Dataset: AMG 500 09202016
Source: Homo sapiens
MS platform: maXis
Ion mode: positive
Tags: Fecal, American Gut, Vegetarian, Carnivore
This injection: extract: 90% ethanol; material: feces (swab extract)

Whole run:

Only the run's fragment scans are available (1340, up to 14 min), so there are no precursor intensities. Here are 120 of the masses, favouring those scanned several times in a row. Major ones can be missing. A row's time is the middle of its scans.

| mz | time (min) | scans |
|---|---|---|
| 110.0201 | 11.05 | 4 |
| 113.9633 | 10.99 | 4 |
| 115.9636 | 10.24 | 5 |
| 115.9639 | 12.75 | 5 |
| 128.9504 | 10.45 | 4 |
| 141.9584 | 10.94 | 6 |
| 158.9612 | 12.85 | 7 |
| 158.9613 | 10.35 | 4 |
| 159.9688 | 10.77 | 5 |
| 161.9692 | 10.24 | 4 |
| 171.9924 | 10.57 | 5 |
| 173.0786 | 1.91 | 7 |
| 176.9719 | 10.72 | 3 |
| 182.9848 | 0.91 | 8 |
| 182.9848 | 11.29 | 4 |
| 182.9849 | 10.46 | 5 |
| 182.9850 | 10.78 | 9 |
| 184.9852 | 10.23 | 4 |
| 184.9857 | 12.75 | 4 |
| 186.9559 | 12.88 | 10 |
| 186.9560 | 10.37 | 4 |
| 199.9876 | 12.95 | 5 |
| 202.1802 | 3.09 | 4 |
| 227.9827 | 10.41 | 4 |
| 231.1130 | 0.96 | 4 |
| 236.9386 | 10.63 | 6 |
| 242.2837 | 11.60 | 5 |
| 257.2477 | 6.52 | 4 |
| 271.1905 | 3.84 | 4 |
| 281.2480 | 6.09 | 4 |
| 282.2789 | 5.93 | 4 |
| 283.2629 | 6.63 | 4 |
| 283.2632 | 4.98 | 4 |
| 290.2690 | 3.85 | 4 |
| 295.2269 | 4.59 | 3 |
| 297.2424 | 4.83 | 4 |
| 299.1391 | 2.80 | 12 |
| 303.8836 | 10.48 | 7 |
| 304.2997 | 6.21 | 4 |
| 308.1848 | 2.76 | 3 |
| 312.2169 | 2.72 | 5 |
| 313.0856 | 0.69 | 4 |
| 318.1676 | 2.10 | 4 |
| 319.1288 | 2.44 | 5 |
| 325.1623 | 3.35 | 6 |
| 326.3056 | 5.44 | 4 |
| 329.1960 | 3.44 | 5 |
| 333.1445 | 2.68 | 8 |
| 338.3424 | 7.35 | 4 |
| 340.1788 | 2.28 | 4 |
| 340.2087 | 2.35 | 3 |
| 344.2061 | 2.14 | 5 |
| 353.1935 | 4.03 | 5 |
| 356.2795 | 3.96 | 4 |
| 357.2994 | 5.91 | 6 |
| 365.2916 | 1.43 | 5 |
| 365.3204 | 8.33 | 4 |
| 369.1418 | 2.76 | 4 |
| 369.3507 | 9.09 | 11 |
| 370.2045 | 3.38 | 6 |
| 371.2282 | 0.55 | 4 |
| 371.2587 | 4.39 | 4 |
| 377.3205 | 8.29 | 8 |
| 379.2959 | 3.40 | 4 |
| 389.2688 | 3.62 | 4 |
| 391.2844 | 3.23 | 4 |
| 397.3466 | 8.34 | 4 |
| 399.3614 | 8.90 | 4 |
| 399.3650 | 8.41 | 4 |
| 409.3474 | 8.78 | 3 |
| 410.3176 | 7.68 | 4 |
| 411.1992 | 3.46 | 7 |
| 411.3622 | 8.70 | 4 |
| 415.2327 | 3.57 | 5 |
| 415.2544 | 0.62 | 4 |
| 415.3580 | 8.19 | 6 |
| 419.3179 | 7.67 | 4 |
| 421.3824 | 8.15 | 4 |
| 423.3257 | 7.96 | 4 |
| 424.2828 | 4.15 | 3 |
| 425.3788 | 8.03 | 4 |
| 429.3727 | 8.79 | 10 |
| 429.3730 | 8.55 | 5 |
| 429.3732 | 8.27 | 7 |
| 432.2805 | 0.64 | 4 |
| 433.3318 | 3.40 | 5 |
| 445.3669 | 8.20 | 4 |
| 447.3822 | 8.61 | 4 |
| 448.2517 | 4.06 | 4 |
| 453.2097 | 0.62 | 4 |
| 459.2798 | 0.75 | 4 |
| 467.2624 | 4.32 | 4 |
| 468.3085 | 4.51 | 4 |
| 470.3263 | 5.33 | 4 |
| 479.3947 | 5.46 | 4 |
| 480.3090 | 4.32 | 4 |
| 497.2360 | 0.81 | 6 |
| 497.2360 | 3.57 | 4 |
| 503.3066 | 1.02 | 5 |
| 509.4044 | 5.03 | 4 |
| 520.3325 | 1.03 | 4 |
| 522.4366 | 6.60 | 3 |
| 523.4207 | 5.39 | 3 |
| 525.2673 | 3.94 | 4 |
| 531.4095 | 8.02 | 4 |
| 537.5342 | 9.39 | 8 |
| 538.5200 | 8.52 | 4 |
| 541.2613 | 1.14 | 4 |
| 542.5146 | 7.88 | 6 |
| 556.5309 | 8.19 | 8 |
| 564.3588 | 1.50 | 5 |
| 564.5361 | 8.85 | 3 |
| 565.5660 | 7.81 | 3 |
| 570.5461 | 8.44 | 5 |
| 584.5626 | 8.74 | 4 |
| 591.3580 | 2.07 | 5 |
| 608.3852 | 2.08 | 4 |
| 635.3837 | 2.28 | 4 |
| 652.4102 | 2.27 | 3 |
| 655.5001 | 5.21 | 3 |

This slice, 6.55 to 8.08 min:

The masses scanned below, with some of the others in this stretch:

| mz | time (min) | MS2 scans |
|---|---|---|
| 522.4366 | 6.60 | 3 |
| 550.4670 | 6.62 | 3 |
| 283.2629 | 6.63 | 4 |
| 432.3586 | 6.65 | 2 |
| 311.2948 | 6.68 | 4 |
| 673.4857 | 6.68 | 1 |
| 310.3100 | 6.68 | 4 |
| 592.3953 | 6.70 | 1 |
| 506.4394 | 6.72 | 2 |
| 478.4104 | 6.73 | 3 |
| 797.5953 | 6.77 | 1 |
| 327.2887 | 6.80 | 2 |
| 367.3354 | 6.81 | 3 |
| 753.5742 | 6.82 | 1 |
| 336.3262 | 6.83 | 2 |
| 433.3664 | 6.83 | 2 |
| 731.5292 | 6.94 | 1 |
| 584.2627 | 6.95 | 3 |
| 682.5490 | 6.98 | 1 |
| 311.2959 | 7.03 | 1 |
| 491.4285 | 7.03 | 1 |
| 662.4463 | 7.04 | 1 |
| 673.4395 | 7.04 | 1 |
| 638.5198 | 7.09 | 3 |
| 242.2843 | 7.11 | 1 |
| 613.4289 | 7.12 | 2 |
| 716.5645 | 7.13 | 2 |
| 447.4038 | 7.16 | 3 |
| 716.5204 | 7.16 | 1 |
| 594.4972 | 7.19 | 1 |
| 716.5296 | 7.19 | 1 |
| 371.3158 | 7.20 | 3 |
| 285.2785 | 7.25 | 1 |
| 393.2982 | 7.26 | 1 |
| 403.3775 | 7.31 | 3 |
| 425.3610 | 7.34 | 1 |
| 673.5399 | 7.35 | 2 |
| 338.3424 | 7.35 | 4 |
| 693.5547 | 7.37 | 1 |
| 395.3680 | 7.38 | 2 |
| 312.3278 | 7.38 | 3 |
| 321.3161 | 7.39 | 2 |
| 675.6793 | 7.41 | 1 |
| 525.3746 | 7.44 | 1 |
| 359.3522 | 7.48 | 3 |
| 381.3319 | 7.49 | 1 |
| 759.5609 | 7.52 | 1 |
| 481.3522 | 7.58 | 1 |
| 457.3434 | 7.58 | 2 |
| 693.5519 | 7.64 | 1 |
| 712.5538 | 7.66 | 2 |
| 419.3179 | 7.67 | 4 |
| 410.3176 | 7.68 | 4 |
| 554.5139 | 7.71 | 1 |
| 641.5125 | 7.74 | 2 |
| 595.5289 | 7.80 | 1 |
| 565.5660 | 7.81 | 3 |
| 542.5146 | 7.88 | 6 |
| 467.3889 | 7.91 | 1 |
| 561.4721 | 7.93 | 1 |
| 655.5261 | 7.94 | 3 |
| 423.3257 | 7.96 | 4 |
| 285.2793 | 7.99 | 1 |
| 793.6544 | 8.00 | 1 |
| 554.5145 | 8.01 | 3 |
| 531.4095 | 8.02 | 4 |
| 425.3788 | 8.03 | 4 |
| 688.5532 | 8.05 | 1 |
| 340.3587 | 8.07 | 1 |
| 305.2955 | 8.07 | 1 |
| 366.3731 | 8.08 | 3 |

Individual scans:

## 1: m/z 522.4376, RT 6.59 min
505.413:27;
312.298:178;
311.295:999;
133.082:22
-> Composition C28H60NO7+; not identified further. Much of the strong signal is not assigned to this ion.

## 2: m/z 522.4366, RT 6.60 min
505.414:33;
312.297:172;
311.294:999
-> Composition C28H60NO7+; not identified further. Much of the strong signal is not assigned to this ion.

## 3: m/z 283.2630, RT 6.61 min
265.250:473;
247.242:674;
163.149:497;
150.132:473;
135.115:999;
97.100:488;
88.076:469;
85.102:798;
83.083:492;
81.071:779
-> Composition C18H35O2+; not identified further. Much of the strong signal is not assigned to this ion.

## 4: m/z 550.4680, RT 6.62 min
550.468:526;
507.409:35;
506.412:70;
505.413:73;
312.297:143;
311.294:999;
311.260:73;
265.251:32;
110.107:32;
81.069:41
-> Composition C30H64NO7+; not identified further. Much of the strong signal is not assigned to this ion.

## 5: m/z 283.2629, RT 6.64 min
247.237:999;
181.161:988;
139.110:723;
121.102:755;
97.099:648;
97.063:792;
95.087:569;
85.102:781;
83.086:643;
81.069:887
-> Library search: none. Formula: undetermined. By mass alone: 85.102 C6H13+, 83.086 C6H11+, 81.069 C6H9+.

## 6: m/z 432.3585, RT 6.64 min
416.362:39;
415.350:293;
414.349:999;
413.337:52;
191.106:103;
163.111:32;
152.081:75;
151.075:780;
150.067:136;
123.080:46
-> Formula only (level 4): C26H45N3O2, [M+H]+.
Annotated peaks: 414.349: C26H44N3O+ (loss of H2O); 191.106: C12H15O2+; 151.075: C9H11O2+; 150.067: C7H8N3O+; 123.080: C8H11O+

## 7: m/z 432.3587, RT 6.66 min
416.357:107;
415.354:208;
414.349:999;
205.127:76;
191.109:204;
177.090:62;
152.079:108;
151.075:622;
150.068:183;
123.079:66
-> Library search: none. Tentative formulas, best first: C26H46N3O2+, score 0.84. Top candidate: [M+H]+ of C26H45N3O2. Under C26H46N3O2+: fragment formulas: 414.349 C26H44N3O+, 177.090 C11H13O2+, 151.075 C9H11O2+, 123.079 C8H11O+. Losses from the precursor: H2O to 414.349.

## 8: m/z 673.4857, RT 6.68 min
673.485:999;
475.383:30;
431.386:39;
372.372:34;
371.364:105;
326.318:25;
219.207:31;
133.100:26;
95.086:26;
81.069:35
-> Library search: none. Formula: undetermined. By mass alone: 95.086 C7H11+.

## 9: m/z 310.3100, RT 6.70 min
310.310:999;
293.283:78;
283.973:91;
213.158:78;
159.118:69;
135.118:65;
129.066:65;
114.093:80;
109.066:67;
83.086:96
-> Ion formula probably C20H40NO+.

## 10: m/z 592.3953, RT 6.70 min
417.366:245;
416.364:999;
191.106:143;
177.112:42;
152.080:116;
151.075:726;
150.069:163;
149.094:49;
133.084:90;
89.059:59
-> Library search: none. Formula: undetermined. Losses from the precursor: C6H8O6 to 416.364. By mass alone: 89.059 C4H9O2+.

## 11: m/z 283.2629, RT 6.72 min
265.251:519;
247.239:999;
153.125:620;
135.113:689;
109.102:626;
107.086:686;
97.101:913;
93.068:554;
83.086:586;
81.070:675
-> Composition C18H35O2+; not identified further. A better scan would help confirm this.

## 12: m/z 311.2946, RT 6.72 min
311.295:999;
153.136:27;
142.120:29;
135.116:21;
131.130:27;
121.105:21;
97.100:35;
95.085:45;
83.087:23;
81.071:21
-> C20H39O2+; most likely C20H38O2 as [M+H]+. No structure assigned.

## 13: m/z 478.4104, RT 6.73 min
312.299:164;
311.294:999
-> Composition C26H56NO6+; not identified further. Much of the strong signal is not assigned to this ion.

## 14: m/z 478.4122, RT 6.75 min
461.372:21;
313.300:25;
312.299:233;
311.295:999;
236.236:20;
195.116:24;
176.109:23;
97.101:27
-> Composition C26H56NO6+; not identified further. Much of the strong signal is not assigned to this ion.

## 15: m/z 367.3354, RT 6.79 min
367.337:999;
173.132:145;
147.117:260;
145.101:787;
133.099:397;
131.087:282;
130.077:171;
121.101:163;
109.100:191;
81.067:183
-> Composition C27H43+; not identified further. Confidence 0.98. Likely class: Steroids and steroid derivatives.
Annotated peaks: 367.337: C27H43+ precursor; 173.132: C13H17+; 147.117: C11H15+; 145.101: C11H13+; 130.077: C10H10+•; 121.101: C9H13+

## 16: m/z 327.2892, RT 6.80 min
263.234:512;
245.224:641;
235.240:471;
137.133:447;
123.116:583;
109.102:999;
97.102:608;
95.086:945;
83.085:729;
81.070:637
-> Composition C20H39O3+; not identified further. A better scan would help confirm this.

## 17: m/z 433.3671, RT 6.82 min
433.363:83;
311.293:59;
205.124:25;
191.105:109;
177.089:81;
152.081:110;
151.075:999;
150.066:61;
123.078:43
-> C28H49O3+; most likely C28H48O3 as [M+H]+. No structure assigned. Confidence 0.96. Likely class: Prenol lipids.
Annotated peaks: 433.363: C28H49O3+ precursor; 311.293: C20H39O2+; 191.105: C12H15O2+; 151.075: C9H11O2+

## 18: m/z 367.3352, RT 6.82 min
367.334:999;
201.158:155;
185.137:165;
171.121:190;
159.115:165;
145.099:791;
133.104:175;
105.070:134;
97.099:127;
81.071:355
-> Ion formula probably C27H43+. Much of the strong signal is not assigned to this ion.

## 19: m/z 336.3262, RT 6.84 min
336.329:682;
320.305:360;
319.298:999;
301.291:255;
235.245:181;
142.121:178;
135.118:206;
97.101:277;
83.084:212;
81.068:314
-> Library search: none. Formula: undetermined. Losses from the precursor: NH3 to 319.298. By mass alone: 97.101 C7H13+.

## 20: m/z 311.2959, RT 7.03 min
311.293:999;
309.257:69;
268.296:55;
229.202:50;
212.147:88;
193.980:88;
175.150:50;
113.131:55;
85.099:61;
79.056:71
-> Ion formula probably C20H39O2+. A better scan would help confirm this.

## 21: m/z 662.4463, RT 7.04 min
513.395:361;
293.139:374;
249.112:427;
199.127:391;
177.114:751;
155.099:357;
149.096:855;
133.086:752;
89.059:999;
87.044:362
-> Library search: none. Formula: undetermined. By mass alone: 149.096 C10H13O+, 133.086 C6H13O3+, 89.059 C4H9O2+, 87.044 C4H7O2+. Commonly read as 133.086 (polyethylene glycol unit), 89.059 (polyethylene glycol unit), though other structures fit.

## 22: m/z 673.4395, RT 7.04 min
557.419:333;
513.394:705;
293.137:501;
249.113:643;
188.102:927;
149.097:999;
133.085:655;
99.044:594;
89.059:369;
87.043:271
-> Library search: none. Formula: undetermined. By mass alone: 99.044 C5H7O2+, 89.059 C4H9O2+. Commonly read as 89.059 (polyethylene glycol unit), though other structures fit.

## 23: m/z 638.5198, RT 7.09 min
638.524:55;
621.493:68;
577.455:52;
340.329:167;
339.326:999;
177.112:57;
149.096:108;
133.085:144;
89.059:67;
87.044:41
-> C34H72NO9+; most likely C34H68O9 as [M+NH4]+. No structure assigned. Confidence 0.92.
Structure candidates for C34H68O9 [M+NH4]+, most likely first: CCCCCCCCCCCCCCCCCCCC(=O)OCCOCCOCCOCCOCCOCCOCCO (in silico) (18%); CCCCCCCCC=CCCCCCCCCOCCOCCOCCOCCOCCOCCOCCOCCO (7%); something else (75%)
Annotated peaks: 638.524: C34H72NO9+ precursor; 621.493: C34H69O9+ (loss of NH3); 339.326: C22H43O2+; 149.096: C10H13O+; 87.044: C4H7O2+

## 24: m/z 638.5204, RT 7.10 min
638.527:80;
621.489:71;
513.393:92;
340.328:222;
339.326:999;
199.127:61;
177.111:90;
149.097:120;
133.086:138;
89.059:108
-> C34H72NO9+; most likely C34H68O9 as [M+NH4]+. No structure assigned. Confidence 0.90.
Structure candidates for C34H68O9 [M+NH4]+, most likely first: CCCCCCCCCCCCCCCCCCCC(=O)OCCOCCOCCOCCOCCOCCOCCO (in silico) (18%); CCCCCCCCC=CCCCCCCCCOCCOCCOCCOCCOCCOCCOCCOCCO (7%); something else (75%)
Annotated peaks: 339.326: C22H43O2+

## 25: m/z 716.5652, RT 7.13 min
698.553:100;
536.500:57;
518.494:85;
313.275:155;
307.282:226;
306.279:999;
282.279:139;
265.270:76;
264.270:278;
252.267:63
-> C40H78NO9+; most likely C40H77NO9 as [M+H]+. No structure assigned. Confidence 0.97.
Annotated peaks: 698.553: C40H76NO8+ (loss of H2O); 536.500: C34H66NO3+; 518.494: C34H64NO2+; 313.275: C22H35N+•; 306.279: C20H36NO+; 282.279: C18H36NO+; 252.267: C17H34N+

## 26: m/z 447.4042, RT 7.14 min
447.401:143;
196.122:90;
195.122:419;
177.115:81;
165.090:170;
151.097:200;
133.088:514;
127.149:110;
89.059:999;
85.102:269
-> C26H55O5+; most likely C26H54O5 as [M+H]+. No structure assigned. Confidence 0.91.
Structure candidates for C26H54O5 [M+H]+, most likely first: 2-[2-[2-(2-octadecoxyethoxy)ethoxy]ethoxy]ethanol, CCCCCCCCCCCCCCCCCCOCCOCCOCCOCCO (49%); something else (51%)
Annotated peaks: 447.401: C26H55O5+ precursor; 195.122: C8H19O5+; 151.097: C6H15O4+; 85.102: C6H13+

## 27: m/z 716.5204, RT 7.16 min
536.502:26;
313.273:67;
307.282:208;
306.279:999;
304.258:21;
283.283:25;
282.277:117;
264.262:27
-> C39H75NO8P+; most likely C39H74NO8P as [M+H]+. No structure assigned. Confidence 0.97. Likely class: Glycerophospholipids.
Annotated peaks: 313.273: C19H37O3+; 306.279: C20H36NO+; 282.277: C18H36NO+

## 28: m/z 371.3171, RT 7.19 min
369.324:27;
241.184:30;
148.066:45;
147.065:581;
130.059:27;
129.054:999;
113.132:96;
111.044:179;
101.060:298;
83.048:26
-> Formula C22H42O4, ion [M+H]+. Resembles Di(2-ethylhexyl) adipate (CCCCC(CC)COC(=O)CCCCC(=O)OCC(CC)CCCC) but not peak for peak; possibly an isomer. Compound class: Fatty Acyls.
Annotated peaks: 147.065: C6H11O4+; 129.054: C6H9O3+; 111.044: C6H7O2+; 101.060: C5H9O2+

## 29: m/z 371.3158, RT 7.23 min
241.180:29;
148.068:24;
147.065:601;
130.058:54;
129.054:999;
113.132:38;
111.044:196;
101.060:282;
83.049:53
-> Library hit: Di(2-ethylhexyl) adipate; C22H42O4; [M+H]+; CCCCC(CC)COC(=O)CCCCC(=O)OCC(CC)CCCC. (Lipids and lipid-like molecules > Fatty Acyls).
Annotated peaks: 241.180: C14H25O3+; 147.065: C6H11O4+; 129.054: C6H9O3+; 111.044: C6H7O2+; 101.060: C5H9O2+

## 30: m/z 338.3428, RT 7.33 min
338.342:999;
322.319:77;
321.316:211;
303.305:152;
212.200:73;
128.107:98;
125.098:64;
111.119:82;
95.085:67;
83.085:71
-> C22H44NO+; most likely C22H43NO as [M+H]+. No structure assigned. Confidence 0.94.
Annotated peaks: 338.342: C22H44NO+ precursor; 321.316: C22H41O+ (loss of NH3); 303.305: C22H39+ (loss of H2O + NH3); 212.200: C13H26NO+; 128.107: C7H14NO+; 95.085: C7H11+; 83.085: C6H11+

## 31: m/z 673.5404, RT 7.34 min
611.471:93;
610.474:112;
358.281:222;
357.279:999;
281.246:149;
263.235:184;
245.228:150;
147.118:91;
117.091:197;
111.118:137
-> Composition C42H73O6+; not identified further. Confidence 0.91.
Annotated peaks: 357.279: C24H37O2+; 281.246: C18H33O2+; 263.235: C18H31O+; 117.091: C6H13O2+; 111.118: C8H15+

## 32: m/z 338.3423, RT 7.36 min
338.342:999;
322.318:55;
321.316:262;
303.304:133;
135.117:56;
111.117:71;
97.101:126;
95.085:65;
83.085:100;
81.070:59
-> FA 22:1 amide, C22H43NO, [M+H]+ (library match). Belongs to fatty acid amide.
Annotated peaks: 338.342: C22H44NO+ precursor; 321.316: C22H41O+ (loss of NH3); 303.304: C22H39+ (loss of H2O + NH3); 135.117: C10H15+; 111.117: C8H15+; 97.101: C7H13+; 95.085: C7H11+; 83.085: C6H11+; 81.070: C6H9+

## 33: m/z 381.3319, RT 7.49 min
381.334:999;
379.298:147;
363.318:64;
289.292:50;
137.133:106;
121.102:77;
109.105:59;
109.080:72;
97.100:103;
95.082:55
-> Ion formula probably C22H46NaO3+. Another ion of the same compound would help confirm this.

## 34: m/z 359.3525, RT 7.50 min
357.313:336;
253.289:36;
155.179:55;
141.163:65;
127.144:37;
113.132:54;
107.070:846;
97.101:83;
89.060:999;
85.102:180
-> C22H47O3+; most likely C22H46O3 as [M+H]+. No structure assigned. Confidence 0.96.
Structure candidates for C22H46O3 [M+H]+, most likely first: 2-(2-octadecoxyethoxy)ethanol, CCCCCCCCCCCCCCCCCCOCCOCCO (42%); 2-[2-(16-methylheptadecoxy)ethoxy]ethanol, CC(C)CCCCCCCCCCCCCCCOCCOCCO (6%); something else (52%)
Annotated peaks: 155.179: C11H23+; 141.163: C10H21+; 113.132: C8H17+; 107.070: C4H11O3+; 97.101: C7H13+; 85.102: C6H13+

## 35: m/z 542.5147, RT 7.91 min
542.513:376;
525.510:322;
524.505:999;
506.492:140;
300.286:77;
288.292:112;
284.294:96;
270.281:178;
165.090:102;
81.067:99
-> C33H68NO4+; most likely C33H67NO4 as [M+H]+. No structure assigned. Confidence 0.95. Likely class: Sphingolipids.
Annotated peaks: 542.513: C33H68NO4+ precursor; 524.505: C33H66NO3+ (loss of H2O); 506.492: C33H64NO2+ (loss of 2 H2O); 284.294: C18H38NO+; 165.090: C10H13O2+

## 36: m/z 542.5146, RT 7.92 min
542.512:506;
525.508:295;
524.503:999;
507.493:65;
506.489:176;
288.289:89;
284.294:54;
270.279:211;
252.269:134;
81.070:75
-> C33H68NO4+; most likely C33H67NO4 as [M+H]+. No structure assigned. Confidence 0.96. Likely class: Sphingolipids.
Annotated peaks: 542.512: C33H68NO4+ precursor; 524.503: C33H66NO3+ (loss of H2O); 288.289: C17H38NO2+; 284.294: C18H38NO+; 270.279: C17H36NO+; 252.269: C17H34N+; 81.070: C6H9+

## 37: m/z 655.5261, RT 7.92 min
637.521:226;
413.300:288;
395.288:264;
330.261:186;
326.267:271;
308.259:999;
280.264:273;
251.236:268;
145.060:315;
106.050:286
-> C37H71N2O7+; most likely C37H70N2O7 as [M+H]+. No structure assigned. Confidence 0.96. Likely class: Carboxylic acids and derivatives.
Structure candidates for C37H70N2O7 [M+H]+, most likely first: CC(C)CCCCCCCCCCCC(=O)OC(CCCCCCCCCCCC(C)C)CC(=O)NCC(=O)NC(CO)C(=O)O (45%); NAGlySer 15:0/17:0, CCCCCCCCCCCCCCC(=O)OC(CCCCCCCC)CCCCCCCC(=O)NCC(=O)NC(CO)C(=O)O (7%); something else (48%)
Annotated peaks: 413.300: C22H41N2O5+; 395.288: C22H39N2O4+; 326.267: C19H36NO3+; 308.259: C19H34NO2+; 280.264: C18H34NO+; 251.236: C17H31O+; 145.060: C5H9N2O3+; 106.050: C3H8NO3+

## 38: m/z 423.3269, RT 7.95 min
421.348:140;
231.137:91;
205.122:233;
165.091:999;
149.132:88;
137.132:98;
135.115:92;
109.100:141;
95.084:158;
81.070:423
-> Composition C29H43O2+; not identified further. Confidence 1.00. Likely class: Prenol lipids.
Annotated peaks: 231.137: C15H19O2+; 205.122: C13H17O2+; 165.091: C10H13O2+; 149.132: C11H17+; 137.132: C10H17+; 109.100: C8H13+; 95.084: C7H11+; 81.070: C6H9+

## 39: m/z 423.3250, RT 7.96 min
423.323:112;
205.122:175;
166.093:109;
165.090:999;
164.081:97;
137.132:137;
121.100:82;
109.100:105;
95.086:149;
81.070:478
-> Composition C29H43O2+; not identified further. Confidence 1.00. Likely class: Prenol lipids.
Annotated peaks: 423.323: C29H43O2+ precursor; 205.122: C13H17O2+; 165.090: C10H13O2+; 137.132: C10H17+; 121.100: C9H13+; 109.100: C8H13+; 95.086: C7H11+; 81.070: C6H9+

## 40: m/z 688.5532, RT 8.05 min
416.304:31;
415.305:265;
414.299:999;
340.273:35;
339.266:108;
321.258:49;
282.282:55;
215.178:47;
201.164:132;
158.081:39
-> Tentatively CCCCCCCCCCCCCCCC(=O)OC1CCC2(C)C(CCC3C2CC(O)C2(C)C(C(C)CCC(=O)NCC(=O)O)CCC32)C1 or a related isomer (C42H73NO6, [M+H]+). Confidence 0.52. Likely class: Steroids and steroid derivatives.
Structure candidates for C42H73NO6 [M+H]+, most likely first: CCCCCCCCCCCCCCCC(=O)OC1CCC2(C)C(CCC3C2CC(O)C2(C)C(C(C)CCC(=O)NCC(=O)O)CCC32)C1 (38%); CCCCCCCCCCCCCCCC(=O)OC1CC2C(CCC3CC(O)CCC32C)C2CCC(C(C)CCC(=O)NCC(=O)O)C12C (in silico) (7%); CCCCCCCCCCCCCCCC(=O)OC1CC2CC(O)CCC2(C)C2CCC3(C)C(C(C)CCC(=O)NCC(=O)O)CCC3C12 (in silico) (3%); something else (52%)
Annotated peaks: 414.299: C26H40NO3+; 339.266: C24H35O+; 321.258: C24H33+; 215.178: C16H23+; 201.164: C15H21+

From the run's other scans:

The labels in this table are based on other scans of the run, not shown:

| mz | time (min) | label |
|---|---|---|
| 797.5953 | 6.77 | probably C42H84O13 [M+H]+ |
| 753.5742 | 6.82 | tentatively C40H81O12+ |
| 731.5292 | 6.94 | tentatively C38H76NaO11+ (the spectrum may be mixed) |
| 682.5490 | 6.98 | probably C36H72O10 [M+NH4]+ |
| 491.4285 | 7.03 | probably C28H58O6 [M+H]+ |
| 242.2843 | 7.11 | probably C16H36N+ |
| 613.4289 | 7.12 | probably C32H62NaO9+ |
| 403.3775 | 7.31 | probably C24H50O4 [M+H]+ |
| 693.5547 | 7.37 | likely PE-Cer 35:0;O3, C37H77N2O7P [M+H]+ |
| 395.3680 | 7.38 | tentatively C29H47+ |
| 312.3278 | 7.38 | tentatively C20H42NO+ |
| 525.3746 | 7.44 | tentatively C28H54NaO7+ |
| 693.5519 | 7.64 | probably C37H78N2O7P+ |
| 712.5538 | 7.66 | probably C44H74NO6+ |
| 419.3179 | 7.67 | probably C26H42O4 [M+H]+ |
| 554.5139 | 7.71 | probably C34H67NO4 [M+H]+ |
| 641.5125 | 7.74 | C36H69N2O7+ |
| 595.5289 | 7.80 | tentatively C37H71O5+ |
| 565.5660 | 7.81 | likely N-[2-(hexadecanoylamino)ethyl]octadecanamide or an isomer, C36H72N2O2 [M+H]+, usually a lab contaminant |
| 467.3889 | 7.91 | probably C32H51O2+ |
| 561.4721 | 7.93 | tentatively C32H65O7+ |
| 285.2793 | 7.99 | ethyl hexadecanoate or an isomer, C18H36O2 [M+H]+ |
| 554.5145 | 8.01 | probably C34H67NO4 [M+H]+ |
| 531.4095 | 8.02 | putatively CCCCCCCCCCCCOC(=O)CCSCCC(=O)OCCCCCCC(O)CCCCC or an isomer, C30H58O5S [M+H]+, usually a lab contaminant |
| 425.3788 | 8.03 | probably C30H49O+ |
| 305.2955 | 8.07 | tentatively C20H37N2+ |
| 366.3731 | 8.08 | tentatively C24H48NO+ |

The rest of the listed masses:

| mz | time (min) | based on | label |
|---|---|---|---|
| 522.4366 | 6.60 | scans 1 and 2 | probably C28H60NO7+ (the spectrum may be mixed), in a PEG-type series, so probably a contaminant |
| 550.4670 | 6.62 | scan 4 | probably C30H64NO7+ (the spectrum may be mixed) |
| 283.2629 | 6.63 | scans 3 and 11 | probably C18H35O2+ (the spectrum may be mixed) |
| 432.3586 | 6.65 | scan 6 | probably C26H45N3O2 [M+H]+ |
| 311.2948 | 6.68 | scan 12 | probably C20H38O2 [M+H]+ |
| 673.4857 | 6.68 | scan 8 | unknown |
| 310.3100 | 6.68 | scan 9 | tentatively C20H40NO+ |
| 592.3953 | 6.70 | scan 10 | unknown |
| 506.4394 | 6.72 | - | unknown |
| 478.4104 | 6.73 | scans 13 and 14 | probably C26H56NO6+ (the spectrum may be mixed), in a PEG-type series, so probably a contaminant |
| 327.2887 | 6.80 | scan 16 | probably C20H39O3+ |
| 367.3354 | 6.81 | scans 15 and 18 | C27H43+ |
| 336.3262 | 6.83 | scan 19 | unknown |
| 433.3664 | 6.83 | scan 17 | probably C28H48O3 [M+H]+ |
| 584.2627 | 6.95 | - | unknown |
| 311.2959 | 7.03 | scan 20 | tentatively C20H39O2+ |
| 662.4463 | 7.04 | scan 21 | unknown |
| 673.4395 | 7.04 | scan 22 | unknown |
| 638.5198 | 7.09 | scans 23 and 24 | probably C34H68O9 [M+NH4]+ |
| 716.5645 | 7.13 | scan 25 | probably C40H77NO9 [M+H]+ |
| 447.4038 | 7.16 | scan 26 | probably C26H54O5 [M+H]+ |
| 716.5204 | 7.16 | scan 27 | probably C39H74NO8P [M+H]+ |
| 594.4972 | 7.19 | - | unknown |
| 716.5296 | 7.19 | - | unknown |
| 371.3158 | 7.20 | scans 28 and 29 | putatively Di(2-ethylhexyl) adipate, C22H42O4 [M+H]+, usually a lab contaminant |
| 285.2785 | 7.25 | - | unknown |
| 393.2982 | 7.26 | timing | probably [M+Na]+ of the molecule that gives 371.3158 (putatively Di(2-ethylhexyl) adipate), usually a lab contaminant |
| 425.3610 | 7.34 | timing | probably [M+Na]+ of the molecule that gives 403.3775 (C24H50O4) |
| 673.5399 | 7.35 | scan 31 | C42H73O6+ |
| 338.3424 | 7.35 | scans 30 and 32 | putatively FA 22:1 amide, C22H43NO [M+H]+, usually a lab contaminant |
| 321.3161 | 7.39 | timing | probably [M+H-NH3]+ of the molecule that gives 338.3424 (putatively FA 22:1 amide), usually a lab contaminant |
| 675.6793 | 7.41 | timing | probably [2M+H]+ of the molecule that gives 338.3424 (putatively FA 22:1 amide), usually a lab contaminant |
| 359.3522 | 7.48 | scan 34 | probably C22H46O3 [M+H]+ |
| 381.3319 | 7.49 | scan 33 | tentatively C22H46NaO3+ |
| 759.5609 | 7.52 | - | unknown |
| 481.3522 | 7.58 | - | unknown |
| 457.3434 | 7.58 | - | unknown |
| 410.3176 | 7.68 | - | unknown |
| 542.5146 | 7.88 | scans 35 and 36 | probably C33H67NO4 [M+H]+ |
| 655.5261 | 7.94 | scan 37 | probably C37H70N2O7 [M+H]+ |
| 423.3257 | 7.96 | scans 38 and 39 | C29H43O2+ |
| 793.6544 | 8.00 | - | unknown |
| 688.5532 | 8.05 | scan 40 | tentatively CCCCCCCCCCCCCCCC(=O)OC1CCC2(C)C(CCC3C2CC(O)C2(C)C(C(C)CCC(=O)NCC(=O)O)CCC32)C1 or an isomer, C42H73NO6 [M+H]+ |
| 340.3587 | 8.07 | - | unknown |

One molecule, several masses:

- At 7.20 min, 2 masses probably come from one molecule, putatively Di(2-ethylhexyl) adipate (C22H42O4), usually a lab contaminant: 371.3158 [M+H]+ and 393.2982 [M+Na]+.
- At 7.31 min, 2 masses probably come from one molecule, C24H50O4: 403.3775 [M+H]+ and 425.3610 [M+Na]+.
- At 7.35 min, 3 masses probably come from one molecule, putatively FA 22:1 amide (C22H43NO), usually a lab contaminant: 338.3424 [M+H]+, 675.6793 [2M+H]+ and 321.3161 [M+H-NH3]+.